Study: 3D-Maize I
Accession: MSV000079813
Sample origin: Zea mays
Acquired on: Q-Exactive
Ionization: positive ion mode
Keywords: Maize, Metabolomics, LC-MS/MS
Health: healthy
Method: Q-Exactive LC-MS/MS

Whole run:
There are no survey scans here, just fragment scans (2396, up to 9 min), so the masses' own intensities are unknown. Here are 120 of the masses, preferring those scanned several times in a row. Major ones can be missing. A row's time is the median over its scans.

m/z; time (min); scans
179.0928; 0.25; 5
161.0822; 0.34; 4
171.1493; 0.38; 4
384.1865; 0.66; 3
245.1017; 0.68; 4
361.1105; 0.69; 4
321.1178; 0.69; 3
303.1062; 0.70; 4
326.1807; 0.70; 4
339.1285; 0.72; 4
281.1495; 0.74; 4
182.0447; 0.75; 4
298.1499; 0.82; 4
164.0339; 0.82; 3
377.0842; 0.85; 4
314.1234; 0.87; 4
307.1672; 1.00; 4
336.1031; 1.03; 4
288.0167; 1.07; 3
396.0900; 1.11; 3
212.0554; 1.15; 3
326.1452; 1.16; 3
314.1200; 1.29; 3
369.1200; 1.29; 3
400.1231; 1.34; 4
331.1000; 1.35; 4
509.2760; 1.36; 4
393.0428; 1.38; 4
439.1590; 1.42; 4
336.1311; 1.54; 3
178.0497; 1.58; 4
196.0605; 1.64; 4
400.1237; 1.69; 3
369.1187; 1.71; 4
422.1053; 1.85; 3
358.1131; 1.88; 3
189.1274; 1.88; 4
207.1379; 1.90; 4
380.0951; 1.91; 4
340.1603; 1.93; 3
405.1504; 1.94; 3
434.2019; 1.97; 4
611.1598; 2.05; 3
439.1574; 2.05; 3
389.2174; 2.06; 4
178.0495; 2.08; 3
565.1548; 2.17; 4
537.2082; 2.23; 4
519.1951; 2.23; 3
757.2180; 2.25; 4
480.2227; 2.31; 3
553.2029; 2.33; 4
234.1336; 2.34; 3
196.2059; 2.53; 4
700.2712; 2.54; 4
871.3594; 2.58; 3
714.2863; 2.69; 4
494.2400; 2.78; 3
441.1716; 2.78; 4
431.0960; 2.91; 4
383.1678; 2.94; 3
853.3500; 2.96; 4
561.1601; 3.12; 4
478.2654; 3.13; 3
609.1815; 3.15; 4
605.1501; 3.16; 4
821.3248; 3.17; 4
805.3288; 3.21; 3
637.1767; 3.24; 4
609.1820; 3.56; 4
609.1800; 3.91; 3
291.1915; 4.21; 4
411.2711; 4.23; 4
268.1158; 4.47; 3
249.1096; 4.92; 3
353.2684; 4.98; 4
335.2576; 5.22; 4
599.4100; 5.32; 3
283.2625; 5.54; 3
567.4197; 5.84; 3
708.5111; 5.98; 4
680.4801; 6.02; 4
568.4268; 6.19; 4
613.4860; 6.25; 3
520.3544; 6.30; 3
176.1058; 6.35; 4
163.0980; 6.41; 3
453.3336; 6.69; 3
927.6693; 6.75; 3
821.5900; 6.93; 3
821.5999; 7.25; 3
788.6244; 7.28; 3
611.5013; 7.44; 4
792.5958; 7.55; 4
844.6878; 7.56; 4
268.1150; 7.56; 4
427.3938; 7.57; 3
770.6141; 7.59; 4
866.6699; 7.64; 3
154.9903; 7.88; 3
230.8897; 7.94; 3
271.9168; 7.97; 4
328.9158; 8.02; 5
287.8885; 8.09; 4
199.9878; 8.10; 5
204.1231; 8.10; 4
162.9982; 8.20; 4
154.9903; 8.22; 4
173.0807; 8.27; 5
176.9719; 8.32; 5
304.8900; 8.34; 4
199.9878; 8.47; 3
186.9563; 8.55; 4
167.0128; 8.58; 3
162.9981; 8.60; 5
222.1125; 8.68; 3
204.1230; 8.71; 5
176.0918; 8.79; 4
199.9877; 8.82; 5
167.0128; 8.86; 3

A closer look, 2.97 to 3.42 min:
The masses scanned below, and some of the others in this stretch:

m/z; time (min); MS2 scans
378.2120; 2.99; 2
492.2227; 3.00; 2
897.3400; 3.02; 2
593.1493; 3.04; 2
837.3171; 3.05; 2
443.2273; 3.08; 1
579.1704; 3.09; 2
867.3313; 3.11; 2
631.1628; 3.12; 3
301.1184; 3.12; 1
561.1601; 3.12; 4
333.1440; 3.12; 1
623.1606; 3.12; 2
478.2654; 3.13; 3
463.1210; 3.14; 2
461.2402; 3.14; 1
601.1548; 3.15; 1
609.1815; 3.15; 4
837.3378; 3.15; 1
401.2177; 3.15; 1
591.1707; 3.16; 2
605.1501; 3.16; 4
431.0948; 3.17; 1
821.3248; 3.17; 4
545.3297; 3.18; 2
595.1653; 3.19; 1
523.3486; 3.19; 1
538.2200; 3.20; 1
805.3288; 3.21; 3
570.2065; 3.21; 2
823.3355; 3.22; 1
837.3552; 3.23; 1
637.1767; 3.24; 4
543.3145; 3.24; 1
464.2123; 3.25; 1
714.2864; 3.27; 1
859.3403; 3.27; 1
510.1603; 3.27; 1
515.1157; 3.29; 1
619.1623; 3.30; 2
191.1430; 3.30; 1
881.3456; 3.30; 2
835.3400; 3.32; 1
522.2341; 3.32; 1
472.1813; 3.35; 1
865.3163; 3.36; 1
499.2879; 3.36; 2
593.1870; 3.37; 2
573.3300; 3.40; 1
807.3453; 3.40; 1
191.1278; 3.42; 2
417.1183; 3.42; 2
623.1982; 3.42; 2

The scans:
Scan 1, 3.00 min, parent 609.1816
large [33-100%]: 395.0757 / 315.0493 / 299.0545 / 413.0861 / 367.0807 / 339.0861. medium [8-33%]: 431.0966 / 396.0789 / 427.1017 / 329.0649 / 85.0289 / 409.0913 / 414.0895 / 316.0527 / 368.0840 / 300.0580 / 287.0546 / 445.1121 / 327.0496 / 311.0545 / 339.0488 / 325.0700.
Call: Composition C28H33O15+; not identified further. Class: Flavonoids.
Peaks: 445.1121 C22H21O10+; 431.0966 C21H19O10+; 427.1017 C22H19O9+; 413.0861 C21H17O9+; 367.0807 C20H15O7+; 339.0861 C19H15O6+; 329.0649 C17H13O7+; 327.0496 C17H11O7+; 325.0700 C18H13O6+; 315.0493 C16H11O7+; 311.0545 C17H11O6+; 299.0545 C16H11O6+; 287.0546 C15H11O6+; 85.0289 C4H5O2+

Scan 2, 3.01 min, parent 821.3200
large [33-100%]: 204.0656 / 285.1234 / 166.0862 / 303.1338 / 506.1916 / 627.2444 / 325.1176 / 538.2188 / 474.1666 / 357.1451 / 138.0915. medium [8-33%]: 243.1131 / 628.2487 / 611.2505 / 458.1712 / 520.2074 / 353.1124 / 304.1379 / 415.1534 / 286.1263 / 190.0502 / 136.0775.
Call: Best ion formula, uncertain: C41H49N4O14+. This ion alone may not settle the call.
Peaks: 538.2188 C28H32N3O8+; 520.2074 C28H30N3O7+; 506.1916 C27H28N3O7+; 474.1666 C26H24N3O6+; 458.1712 C26H24N3O5+; 357.1451 C19H21N2O5+; 353.1124 C19H17N2O5+; 325.1176 C18H17N2O4+; 303.1338 C16H19N2O4+; 285.1234 C16H17N2O3+; 243.1131 C14H15N2O2+; 204.0656 C11H10NO3+; 190.0502 C10H8NO3+; 166.0862 C9H12NO2+; 138.0915 C8H12NO+

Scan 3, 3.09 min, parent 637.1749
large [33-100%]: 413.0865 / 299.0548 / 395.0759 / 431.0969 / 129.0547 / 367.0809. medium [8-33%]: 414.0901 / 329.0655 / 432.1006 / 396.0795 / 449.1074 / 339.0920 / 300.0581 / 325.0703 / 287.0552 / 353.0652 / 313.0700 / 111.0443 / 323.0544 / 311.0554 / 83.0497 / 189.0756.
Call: Likely formula C29H32O16 ([M+H]+, ion C29H33O16+).
Peaks: 449.1074 C21H21O11+; 431.0969 C21H19O10+; 413.0865 C21H17O9+; 395.0759 C21H15O8+; 367.0809 C20H15O7+; 353.0652 C19H13O7+; 339.0920 C12H19O11+; 329.0655 C17H13O7+; 325.0703 C18H13O6+; 323.0544 C18H11O6+; 313.0700 C17H13O6+; 311.0554 C17H11O6+; 299.0548 C16H11O6+; 287.0552 C15H11O6+; 189.0756 C8H13O5+; 129.0547 C6H9O3+; 111.0443 C6H7O2+; 83.0497 C5H7O+

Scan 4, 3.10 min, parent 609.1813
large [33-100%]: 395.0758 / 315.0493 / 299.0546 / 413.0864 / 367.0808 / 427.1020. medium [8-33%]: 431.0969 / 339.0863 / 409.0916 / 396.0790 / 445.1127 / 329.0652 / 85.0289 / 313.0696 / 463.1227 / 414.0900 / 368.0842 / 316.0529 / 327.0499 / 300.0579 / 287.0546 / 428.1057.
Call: Level 3: C28H32O15 | [M+H]+ | Diosmin or isomer | COc1ccc(-c2cc(=O)c3c(O)cc(OC4OC(COC5OC(C)C(O)C(O)C5O)C(O)C(O)C4O)cc3o2)cc1O.
Peaks: 463.1227 C22H23O11+; 445.1127 C22H21O10+; 431.0969 C21H19O10+; 413.0864 C21H17O9+; 367.0808 C20H15O7+; 339.0863 C19H15O6+; 287.0546 C15H11O6+

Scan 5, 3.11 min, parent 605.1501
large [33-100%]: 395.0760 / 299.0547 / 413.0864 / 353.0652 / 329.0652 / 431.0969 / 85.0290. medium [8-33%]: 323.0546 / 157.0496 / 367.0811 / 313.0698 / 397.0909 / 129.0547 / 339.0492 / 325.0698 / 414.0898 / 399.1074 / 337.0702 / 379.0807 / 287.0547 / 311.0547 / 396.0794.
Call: Likely formula C28H28O15 ([M+H]+, ion C28H29O15+). Class: Flavonoids.
Peaks: 431.0969 C21H19O10+; 413.0864 C21H17O9+; 399.1074 C21H19O8+; 397.0909 C21H17O8+; 395.0760 C21H15O8+; 379.0807 C21H15O7+; 367.0811 C20H15O7+; 353.0652 C19H13O7+; 339.0492 C18H11O7+; 337.0702 C19H13O6+; 329.0652 C17H13O7+; 325.0698 C18H13O6+; 323.0546 C18H11O6+; 313.0698 C17H13O6+; 311.0547 C17H11O6+; 299.0547 C16H11O6+; 287.0547 C15H11O6+; 157.0496 C7H9O4+; 129.0547 C6H9O3+; 85.0290 C4H5O2+

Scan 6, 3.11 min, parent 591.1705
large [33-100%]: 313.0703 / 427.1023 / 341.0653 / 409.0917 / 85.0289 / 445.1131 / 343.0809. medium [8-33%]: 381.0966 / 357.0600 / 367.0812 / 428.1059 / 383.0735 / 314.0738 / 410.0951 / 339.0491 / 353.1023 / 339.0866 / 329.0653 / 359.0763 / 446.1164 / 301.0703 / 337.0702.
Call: Comes out with scan 4, and the two masses fit one molecule, C28H32O15, as [M+H]+ there and [M+H-H2O]+ here. That would make the ion C28H31O14+.
Peaks: 445.1131 C22H21O10+; 427.1023 C22H19O9+; 409.0917 C22H17O8+; 381.0966 C21H17O7+; 367.0812 C20H15O7+; 359.0763 C18H15O8+; 357.0600 C18H13O8+; 353.1023 C20H17O6+; 343.0809 C18H15O7+; 341.0653 C18H13O7+; 339.0866 C19H15O6+; 339.0491 C18H11O7+; 337.0702 C19H13O6+; 329.0653 C17H13O7+; 313.0703 C17H13O6+; 301.0703 C16H13O6+; 85.0289 C4H5O2+
Structure candidates for C28H30O14 [M+H]+, most likely first: COc1cc(-c2cc(=O)c3c(O)c(C4OC(C)C(O)C(=O)C4OC4OC(C)C(O)C(O)C4O)c(O)cc3o2)ccc1O (in silico), p=0.13; not listed, p=0.87

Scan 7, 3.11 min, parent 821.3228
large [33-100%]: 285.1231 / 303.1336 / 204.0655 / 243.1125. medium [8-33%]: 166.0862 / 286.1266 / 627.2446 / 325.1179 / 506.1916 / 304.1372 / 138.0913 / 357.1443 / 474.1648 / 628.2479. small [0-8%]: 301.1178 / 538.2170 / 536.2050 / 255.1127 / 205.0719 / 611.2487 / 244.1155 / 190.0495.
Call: Likely formula C41H48N4O14 ([M+H]+, ion C41H49N4O14+). Class: Tetrapyrroles and derivatives.
Peaks: 536.2050 C28H30N3O8+; 506.1916 C27H28N3O7+; 357.1443 C19H21N2O5+; 325.1179 C18H17N2O4+; 303.1336 C16H19N2O4+; 301.1178 C16H17N2O4+; 285.1231 C16H17N2O3+; 255.1127 C15H15N2O2+; 243.1125 C14H15N2O2+; 204.0655 C11H10NO3+; 190.0495 C10H8NO3+; 166.0862 C9H12NO2+; 138.0913 C8H12NO+
Structure candidates, most likely first: COC(=O)C1C(=O)c2c([nH]c(Cc3[nH]c(C=O)c(C)c3CCOC3OC(CO)C(O)C(O)C3O)c2C)C1c1[nH]c(C=C2NC(=O)C(C3CO3)=C2C)c(C)c1CCC(=O)O as [M+H]+ (in silico), p=0.10; Ep-PxB-2, COC(=O)C1C(=O)c2c([nH]c(Cc3[nH]c(C=O)c(C)c3CCOC3OC(CO)C(O)C(O)C3O)c2C)C1c1[nH]c(C=C2NC(=O)C(C(O)CO)=C2C)c(C)c1CCC(=O)O as [M+H-H2O]+, p=0.04; COC(=O)C1C(=O)c2c([nH]c(Cc3[nH]c(C=O)c(C)c3CCOC3OC(CO)C=C(O)C3O)c2C)C1c1[nH]c(C=C2NC(=O)C(C(O)CO)=C2C)c(C)c1CCC(=O)O as [M+H]+ (in silico), p=0.03; not listed, p=0.83

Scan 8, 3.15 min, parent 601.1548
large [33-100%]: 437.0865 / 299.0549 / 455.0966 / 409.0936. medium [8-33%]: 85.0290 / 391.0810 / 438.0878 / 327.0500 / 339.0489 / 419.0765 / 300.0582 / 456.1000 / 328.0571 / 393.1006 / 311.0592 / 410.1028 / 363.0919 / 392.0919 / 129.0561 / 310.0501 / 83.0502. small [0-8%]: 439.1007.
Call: [M+Na]+ of C27H30O14; a weak lead is isovitexin 2''-O-rhamnoside, CC1OC(OC2C(c3c(O)cc4oc(-c5ccc(O)cc5)cc(=O)c4c3O)OC(CO)C(O)C2O)C(O)C(O)C1O or something close to it. This ion alone may not settle the call.
Peaks: 455.0966 C21H20NaO10+; 439.1007 C21H20NaO9+; 437.0865 C21H18NaO9+; 419.0765 C21H16NaO8+; 409.0936 C22H17O8+; 393.1006 C13H22NaO12+; 391.0810 C20H16NaO7+; 327.0500 C17H11O7+; 311.0592 C8H16NaO11+; 299.0549 C16H11O6+; 85.0290 C4H5O2+; 83.0502 C5H7O+

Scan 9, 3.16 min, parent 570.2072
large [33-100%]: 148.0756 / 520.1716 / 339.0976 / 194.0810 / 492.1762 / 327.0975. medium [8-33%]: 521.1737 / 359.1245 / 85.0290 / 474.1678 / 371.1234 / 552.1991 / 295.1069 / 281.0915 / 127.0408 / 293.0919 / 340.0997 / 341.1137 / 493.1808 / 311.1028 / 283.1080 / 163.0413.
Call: C27H27F3N7O4+ fits the precursor's mass; [M+H]+ of C27H26F3N7O4. Structure not assigned.
Peaks: 552.1991 C27H25F3N7O3+ (H2O lost); 520.1716 C26H21F3N7O2+; 311.1028 C17H15N2O4+; 293.0919 C17H13N2O3+; 148.0756 C9H10NO+; 85.0290 C4H5O2+

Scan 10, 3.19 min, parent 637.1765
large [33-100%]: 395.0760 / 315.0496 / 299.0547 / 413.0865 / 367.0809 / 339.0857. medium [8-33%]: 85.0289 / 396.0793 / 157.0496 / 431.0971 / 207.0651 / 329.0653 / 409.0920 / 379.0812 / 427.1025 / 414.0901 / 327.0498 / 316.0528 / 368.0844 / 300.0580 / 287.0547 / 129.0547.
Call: Likely formula C29H32O16 ([M+H]+, ion C29H33O16+).
Peaks: 431.0971 C21H19O10+; 427.1025 C22H19O9+; 413.0865 C21H17O9+; 409.0920 C22H17O8+; 395.0760 C21H15O8+; 379.0812 C21H15O7+; 367.0809 C20H15O7+; 339.0857 C19H15O6+; 329.0653 C17H13O7+; 327.0498 C17H11O7+; 315.0496 C16H11O7+; 299.0547 C16H11O6+; 287.0547 C15H11O6+; 207.0651 C11H11O4+; 157.0496 C7H9O4+; 129.0547 C6H9O3+; 85.0289 C4H5O2+

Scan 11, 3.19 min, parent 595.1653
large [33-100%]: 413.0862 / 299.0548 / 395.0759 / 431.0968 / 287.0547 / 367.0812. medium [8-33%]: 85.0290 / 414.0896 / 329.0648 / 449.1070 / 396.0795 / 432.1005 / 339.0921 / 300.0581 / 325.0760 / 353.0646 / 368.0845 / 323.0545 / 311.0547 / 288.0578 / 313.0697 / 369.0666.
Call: Composition C27H31O15+; not identified further.
Peaks: 449.1070 C21H21O11+; 431.0968 C21H19O10+; 413.0862 C21H17O9+; 369.0666 C12H17O13+; 367.0812 C20H15O7+; 353.0646 C19H13O7+; 339.0921 C12H19O11+; 329.0648 C17H13O7+; 325.0760 C11H17O11+; 323.0545 C18H11O6+; 311.0547 C17H11O6+; 299.0548 C16H11O6+; 287.0547 C15H11O6+; 85.0290 C4H5O2+

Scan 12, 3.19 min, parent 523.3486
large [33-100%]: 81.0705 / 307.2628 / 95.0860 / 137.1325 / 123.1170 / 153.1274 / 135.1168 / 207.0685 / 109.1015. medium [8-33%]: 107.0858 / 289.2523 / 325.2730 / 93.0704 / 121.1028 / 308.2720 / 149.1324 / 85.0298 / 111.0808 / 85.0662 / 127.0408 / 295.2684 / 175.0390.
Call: Fragments with one fitting formula: 149.1324 C11H17+, 137.1325 C10H17+, 135.1168 C10H15+, 123.1170 C9H15+, 111.0808 C7H11O+, 109.1015 C8H13+, 107.0858 C8H11+, 95.0860 C7H11+, 93.0704 C7H9+, 81.0705 C6H9+. Formula candidates: C27H47N4O6+, score 0.11. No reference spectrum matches.

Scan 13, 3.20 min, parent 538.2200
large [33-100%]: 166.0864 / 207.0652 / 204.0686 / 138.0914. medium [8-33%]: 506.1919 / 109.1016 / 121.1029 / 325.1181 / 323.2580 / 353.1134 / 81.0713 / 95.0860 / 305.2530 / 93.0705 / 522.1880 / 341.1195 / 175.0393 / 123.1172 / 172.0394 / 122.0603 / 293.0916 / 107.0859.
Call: Fragments with one fitting formula: 123.1172 C9H15+, 122.0603 C7H8NO+, 109.1016 C8H13+, 107.0859 C8H11+, 95.0860 C7H11+, 93.0705 C7H9+. No formula scored well. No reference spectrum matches.

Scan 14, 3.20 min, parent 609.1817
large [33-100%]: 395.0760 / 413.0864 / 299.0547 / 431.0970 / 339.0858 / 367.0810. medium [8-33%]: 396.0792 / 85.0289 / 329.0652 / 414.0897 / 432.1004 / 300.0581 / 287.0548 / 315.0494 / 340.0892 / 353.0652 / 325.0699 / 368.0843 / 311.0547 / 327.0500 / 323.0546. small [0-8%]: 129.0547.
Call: Likely formula C28H32O15 ([M+H]+, ion C28H33O15+).
Peaks: 431.0970 C21H19O10+; 413.0864 C21H17O9+; 367.0810 C20H15O7+; 353.0652 C19H13O7+; 339.0858 C19H15O6+; 329.0652 C17H13O7+; 327.0500 C17H11O7+; 325.0699 C18H13O6+; 323.0546 C18H11O6+; 315.0494 C16H11O7+; 311.0547 C17H11O6+; 299.0547 C16H11O6+; 287.0548 C15H11O6+; 129.0547 C6H9O3+; 85.0289 C4H5O2+

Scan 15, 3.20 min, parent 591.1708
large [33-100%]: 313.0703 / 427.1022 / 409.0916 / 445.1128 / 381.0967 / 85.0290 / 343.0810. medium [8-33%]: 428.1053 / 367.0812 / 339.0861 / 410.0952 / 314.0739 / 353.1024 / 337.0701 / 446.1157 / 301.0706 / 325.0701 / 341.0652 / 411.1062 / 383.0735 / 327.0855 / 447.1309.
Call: Appears at about the same time as scan 4, and the two masses fit one molecule, C28H32O15, as [M+H]+ there and [M+H-H2O]+ here. The ion is then C28H31O14+.
Peaks: 445.1128 C22H21O10+; 427.1022 C22H19O9+; 409.0916 C22H17O8+; 381.0967 C21H17O7+; 367.0812 C20H15O7+; 353.1024 C20H17O6+; 343.0810 C18H15O7+; 341.0652 C18H13O7+; 339.0861 C19H15O6+; 337.0701 C19H13O6+; 327.0855 C18H15O6+; 325.0701 C18H13O6+; 313.0703 C17H13O6+; 301.0706 C16H13O6+; 85.0290 C4H5O2+

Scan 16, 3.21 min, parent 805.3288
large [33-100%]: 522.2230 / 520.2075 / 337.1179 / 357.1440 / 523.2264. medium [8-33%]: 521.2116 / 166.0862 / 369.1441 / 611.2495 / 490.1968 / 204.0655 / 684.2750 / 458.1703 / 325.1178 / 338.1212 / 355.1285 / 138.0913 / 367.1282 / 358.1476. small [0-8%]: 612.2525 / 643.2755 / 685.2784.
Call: Likely formula C41H48N4O13 ([M+H]+, ion C41H49N4O13+). Class: Tetrapyrroles and derivatives.
Peaks: 684.2750 C34H42N3O12+; 522.2230 C28H32N3O7+; 520.2075 C28H30N3O7+; 490.1968 C27H28N3O6+; 458.1703 C26H24N3O5+; 369.1441 C20H21N2O5+; 367.1282 C20H19N2O5+; 357.1440 C19H21N2O5+; 355.1285 C19H19N2O5+; 337.1179 C19H17N2O4+; 325.1178 C18H17N2O4+; 204.0655 C11H10NO3+; 166.0862 C9H12NO2+; 138.0913 C8H12NO+

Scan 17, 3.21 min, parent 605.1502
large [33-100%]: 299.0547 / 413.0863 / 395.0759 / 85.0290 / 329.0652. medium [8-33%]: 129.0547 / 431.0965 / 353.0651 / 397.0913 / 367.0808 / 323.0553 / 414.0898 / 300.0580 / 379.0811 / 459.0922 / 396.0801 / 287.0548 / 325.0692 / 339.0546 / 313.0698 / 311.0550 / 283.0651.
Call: Likely formula C28H28O15 ([M+H]+, ion C28H29O15+).
Peaks: 459.0922 C22H19O11+; 431.0965 C21H19O10+; 413.0863 C21H17O9+; 397.0913 C21H17O8+; 395.0759 C21H15O8+; 379.0811 C21H15O7+; 367.0808 C20H15O7+; 353.0651 C19H13O7+; 329.0652 C17H13O7+; 323.0553 C18H11O6+; 313.0698 C17H13O6+; 311.0550 C17H11O6+; 299.0547 C16H11O6+; 287.0548 C15H11O6+; 129.0547 C6H9O3+; 85.0290 C4H5O2+

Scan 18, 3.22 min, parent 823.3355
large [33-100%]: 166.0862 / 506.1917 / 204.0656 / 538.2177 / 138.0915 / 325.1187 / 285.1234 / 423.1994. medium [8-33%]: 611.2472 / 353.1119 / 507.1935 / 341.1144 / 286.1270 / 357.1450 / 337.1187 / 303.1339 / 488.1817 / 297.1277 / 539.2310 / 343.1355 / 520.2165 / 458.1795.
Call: Best ion formula, uncertain: C41H51N4O14+. A better scan would help confirm this.
Peaks: 538.2177 C28H32N3O8+; 506.1917 C27H28N3O7+; 488.1817 C27H26N3O6+; 423.1994 C17H31N2O10+; 357.1450 C19H21N2O5+; 353.1119 C16H19NO8+•; 343.1355 C11H23N2O10+; 341.1144 C18H17N2O5+; 337.1187 C19H17N2O4+; 325.1187 C18H17N2O4+; 303.1339 C16H19N2O4+; 297.1277 C22H17O+; 285.1234 C16H17N2O3+; 204.0656 C11H10NO3+; 166.0862 C9H12NO2+; 138.0915 C8H12NO+

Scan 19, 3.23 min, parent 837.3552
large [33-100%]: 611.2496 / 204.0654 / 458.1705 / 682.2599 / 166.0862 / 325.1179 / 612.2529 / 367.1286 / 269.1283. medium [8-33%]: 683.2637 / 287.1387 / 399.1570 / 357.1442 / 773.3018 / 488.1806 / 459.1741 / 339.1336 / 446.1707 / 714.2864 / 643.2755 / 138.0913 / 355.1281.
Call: Best ion formula, uncertain: C42H53N4O14+.
Peaks: 773.3018 C40H45N4O12+; 714.2864 C35H44N3O13+; 682.2599 C34H40N3O12+; 458.1705 C26H24N3O5+; 446.1707 C25H24N3O5+; 399.1570 C21H23N2O6+; 367.1286 C20H19N2O5+; 357.1442 C19H21N2O5+; 355.1281 C19H19N2O5+; 339.1336 C19H19N2O4+; 325.1179 C18H17N2O4+; 287.1387 C16H19N2O3+; 269.1283 C16H17N2O2+; 204.0654 C11H10NO3+; 166.0862 C9H12NO2+; 138.0913 C8H12NO+

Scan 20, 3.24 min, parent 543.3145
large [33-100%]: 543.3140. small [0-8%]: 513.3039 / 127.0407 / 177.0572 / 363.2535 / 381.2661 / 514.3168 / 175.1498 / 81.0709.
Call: Best ion formula, uncertain: C26H48NaO10+. A better scan would help confirm this.

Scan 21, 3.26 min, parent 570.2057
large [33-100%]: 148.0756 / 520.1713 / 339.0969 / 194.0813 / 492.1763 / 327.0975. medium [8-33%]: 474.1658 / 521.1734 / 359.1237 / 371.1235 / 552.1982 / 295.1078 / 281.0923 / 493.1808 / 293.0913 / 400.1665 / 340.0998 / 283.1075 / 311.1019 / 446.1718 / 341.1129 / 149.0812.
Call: Neutral losses: H2O to 552.1982. No formula scored well. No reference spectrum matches.

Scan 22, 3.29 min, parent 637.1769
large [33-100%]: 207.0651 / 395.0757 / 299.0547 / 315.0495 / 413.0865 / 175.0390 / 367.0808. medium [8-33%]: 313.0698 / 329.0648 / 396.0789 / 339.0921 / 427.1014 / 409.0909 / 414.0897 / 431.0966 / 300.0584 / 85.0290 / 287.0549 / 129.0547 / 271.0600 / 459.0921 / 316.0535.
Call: Likely formula C29H32O16 ([M+H]+, ion C29H33O16+).
Peaks: 459.0921 C22H19O11+; 431.0966 C21H19O10+; 427.1014 C22H19O9+; 413.0865 C21H17O9+; 409.0909 C22H17O8+; 395.0757 C21H15O8+; 367.0808 C20H15O7+; 339.0921 C12H19O11+; 329.0648 C17H13O7+; 315.0495 C16H11O7+; 313.0698 C17H13O6+; 299.0547 C16H11O6+; 287.0549 C15H11O6+; 271.0600 C15H11O5+; 207.0651 C11H11O4+; 175.0390 C10H7O3+; 129.0547 C6H9O3+; 85.0290 C4H5O2+

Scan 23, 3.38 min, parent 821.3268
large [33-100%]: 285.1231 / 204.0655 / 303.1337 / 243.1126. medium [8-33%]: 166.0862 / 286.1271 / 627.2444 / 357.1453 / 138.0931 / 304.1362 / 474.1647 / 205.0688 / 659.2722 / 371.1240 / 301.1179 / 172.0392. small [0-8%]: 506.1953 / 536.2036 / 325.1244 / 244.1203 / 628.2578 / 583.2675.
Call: Likely formula C41H48N4O14 ([M+H]+, ion C41H49N4O14+). Class: Tetrapyrroles and derivatives.
Peaks: 659.2722 C35H39N4O9+; 536.2036 C28H30N3O8+; 371.1240 C19H19N2O6+; 357.1453 C19H21N2O5+; 303.1337 C16H19N2O4+; 301.1179 C16H17N2O4+; 285.1231 C16H17N2O3+; 243.1126 C14H15N2O2+; 204.0655 C11H10NO3+; 172.0392 C10H6NO2+; 166.0862 C9H12NO2+
Structure candidates, most likely first: COC(=O)C1C(=O)c2c([nH]c(Cc3[nH]c(C=O)c(C)c3CCOC3OC(CO)C(O)C(O)C3O)c2C)C1c1[nH]c(C=C2NC(=O)C(C3CO3)=C2C)c(C)c1CCC(=O)O as [M+H]+ (in silico), p=0.10; Ep-PxB-2, COC(=O)C1C(=O)c2c([nH]c(Cc3[nH]c(C=O)c(C)c3CCOC3OC(CO)C(O)C(O)C3O)c2C)C1c1[nH]c(C=C2NC(=O)C(C(O)CO)=C2C)c(C)c1CCC(=O)O as [M+H-H2O]+, p=0.04; COC(=O)C1C(=O)c2c([nH]c(Cc3[nH]c(C=O)c(C)c3CCOC3OC(CO)C=C(O)C3O)c2C)C1c1[nH]c(C=C2NC(=O)C(C(O)CO)=C2C)c(C)c1CCC(=O)O as [M+H]+ (in silico), p=0.03; not listed, p=0.83

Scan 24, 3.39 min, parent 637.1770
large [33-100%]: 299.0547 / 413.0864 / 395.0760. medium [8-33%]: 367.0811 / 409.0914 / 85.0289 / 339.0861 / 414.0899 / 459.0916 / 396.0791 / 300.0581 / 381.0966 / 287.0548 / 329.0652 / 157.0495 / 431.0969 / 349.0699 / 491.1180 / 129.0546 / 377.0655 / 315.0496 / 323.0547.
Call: Likely formula C29H32O16 ([M+H]+, ion C29H33O16+).
Peaks: 491.1180 C23H23O12+; 459.0916 C22H19O11+; 431.0969 C21H19O10+; 413.0864 C21H17O9+; 409.0914 C22H17O8+; 395.0760 C21H15O8+; 381.0966 C21H17O7+; 367.0811 C20H15O7+; 349.0699 C20H13O6+; 339.0861 C19H15O6+; 329.0652 C17H13O7+; 323.0547 C18H11O6+; 315.0496 C16H11O7+; 299.0547 C16H11O6+; 287.0548 C15H11O6+; 157.0495 C7H9O4+; 129.0546 C6H9O3+; 85.0289 C4H5O2+

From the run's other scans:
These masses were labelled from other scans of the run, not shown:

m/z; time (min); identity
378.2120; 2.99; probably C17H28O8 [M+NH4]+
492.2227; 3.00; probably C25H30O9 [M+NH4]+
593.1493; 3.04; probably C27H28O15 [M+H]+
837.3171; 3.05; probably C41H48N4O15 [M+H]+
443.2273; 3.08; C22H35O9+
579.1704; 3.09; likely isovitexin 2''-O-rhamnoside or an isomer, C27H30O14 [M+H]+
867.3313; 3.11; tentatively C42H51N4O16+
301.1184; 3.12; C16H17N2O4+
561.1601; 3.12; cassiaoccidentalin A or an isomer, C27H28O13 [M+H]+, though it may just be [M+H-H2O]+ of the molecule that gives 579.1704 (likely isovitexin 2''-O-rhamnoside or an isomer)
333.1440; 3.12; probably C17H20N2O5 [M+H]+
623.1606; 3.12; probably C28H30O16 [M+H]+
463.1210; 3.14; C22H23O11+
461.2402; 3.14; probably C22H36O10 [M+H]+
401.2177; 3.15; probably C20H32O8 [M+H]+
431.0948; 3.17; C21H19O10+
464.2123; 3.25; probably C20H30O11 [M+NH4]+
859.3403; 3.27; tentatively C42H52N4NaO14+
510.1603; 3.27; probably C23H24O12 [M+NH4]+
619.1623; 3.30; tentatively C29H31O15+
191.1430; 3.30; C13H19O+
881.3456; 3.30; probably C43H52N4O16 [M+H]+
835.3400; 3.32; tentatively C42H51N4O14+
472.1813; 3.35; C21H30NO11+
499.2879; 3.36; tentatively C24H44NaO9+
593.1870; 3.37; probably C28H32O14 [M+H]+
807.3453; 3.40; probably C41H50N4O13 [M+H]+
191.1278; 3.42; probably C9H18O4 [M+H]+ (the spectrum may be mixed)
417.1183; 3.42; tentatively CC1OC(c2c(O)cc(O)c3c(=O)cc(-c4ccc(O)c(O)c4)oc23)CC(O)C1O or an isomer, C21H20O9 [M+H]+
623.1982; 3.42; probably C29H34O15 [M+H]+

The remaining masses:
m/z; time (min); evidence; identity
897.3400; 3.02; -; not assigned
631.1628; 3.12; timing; probably [M+Na]+ of the molecule that gives 609.1815 (tentatively Diosmin or an isomer)
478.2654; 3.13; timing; probably [M+NH4]+ of the molecule that gives 461.2402 (C22H36O10)
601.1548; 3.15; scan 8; tentatively isovitexin 2''-O-rhamnoside or an isomer, C27H30O14 [M+Na]+
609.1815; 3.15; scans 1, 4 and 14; tentatively Diosmin or an isomer, C28H32O15 [M+H]+
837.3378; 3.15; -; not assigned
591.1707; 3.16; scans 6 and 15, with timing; probably [M+H-H2O]+ of the molecule that gives 609.1815 (tentatively Diosmin or an isomer)
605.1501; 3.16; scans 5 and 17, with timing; probably [M+H-H2O]+ of the molecule that gives 623.1606 (C28H30O16)
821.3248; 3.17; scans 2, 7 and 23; probably C41H48N4O14 [M+H]+
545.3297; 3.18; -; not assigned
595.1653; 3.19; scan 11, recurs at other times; C27H31O15+ (perhaps background, or a peak's tail)
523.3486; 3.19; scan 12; not assigned
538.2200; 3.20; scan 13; not assigned
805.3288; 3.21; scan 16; probably C41H48N4O13 [M+H]+
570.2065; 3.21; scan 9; probably C27H26F3N7O4 [M+H]+
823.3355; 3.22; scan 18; tentatively C41H51N4O14+
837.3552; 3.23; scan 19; tentatively C42H53N4O14+
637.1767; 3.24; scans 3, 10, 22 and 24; probably C29H32O16 [M+H]+
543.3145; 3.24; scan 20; tentatively C26H48NaO10+
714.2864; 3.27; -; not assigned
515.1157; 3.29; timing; probably [M+Na]+ of the molecule that gives 510.1603 (C23H24O12)
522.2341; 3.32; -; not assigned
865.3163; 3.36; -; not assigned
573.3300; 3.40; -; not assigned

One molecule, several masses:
- At 3.12 min, 2 masses probably come from one molecule, C28H30O16: 623.1606 [M+H]+ and 605.1501 [M+H-H2O]+.
- At 3.14 min, 2 masses probably come from one molecule, C22H36O10: 461.2402 [M+H]+ and 478.2654 [M+NH4]+.
- At 3.15 min, 3 masses probably come from one molecule, tentatively Diosmin or an isomer (C28H32O15): 609.1815 [M+H]+, 631.1628 [M+Na]+ and 591.1707 [M+H-H2O]+.
- At 3.27 min, 2 masses probably come from one molecule, C23H24O12: 510.1603 [M+NH4]+ and 515.1157 [M+Na]+.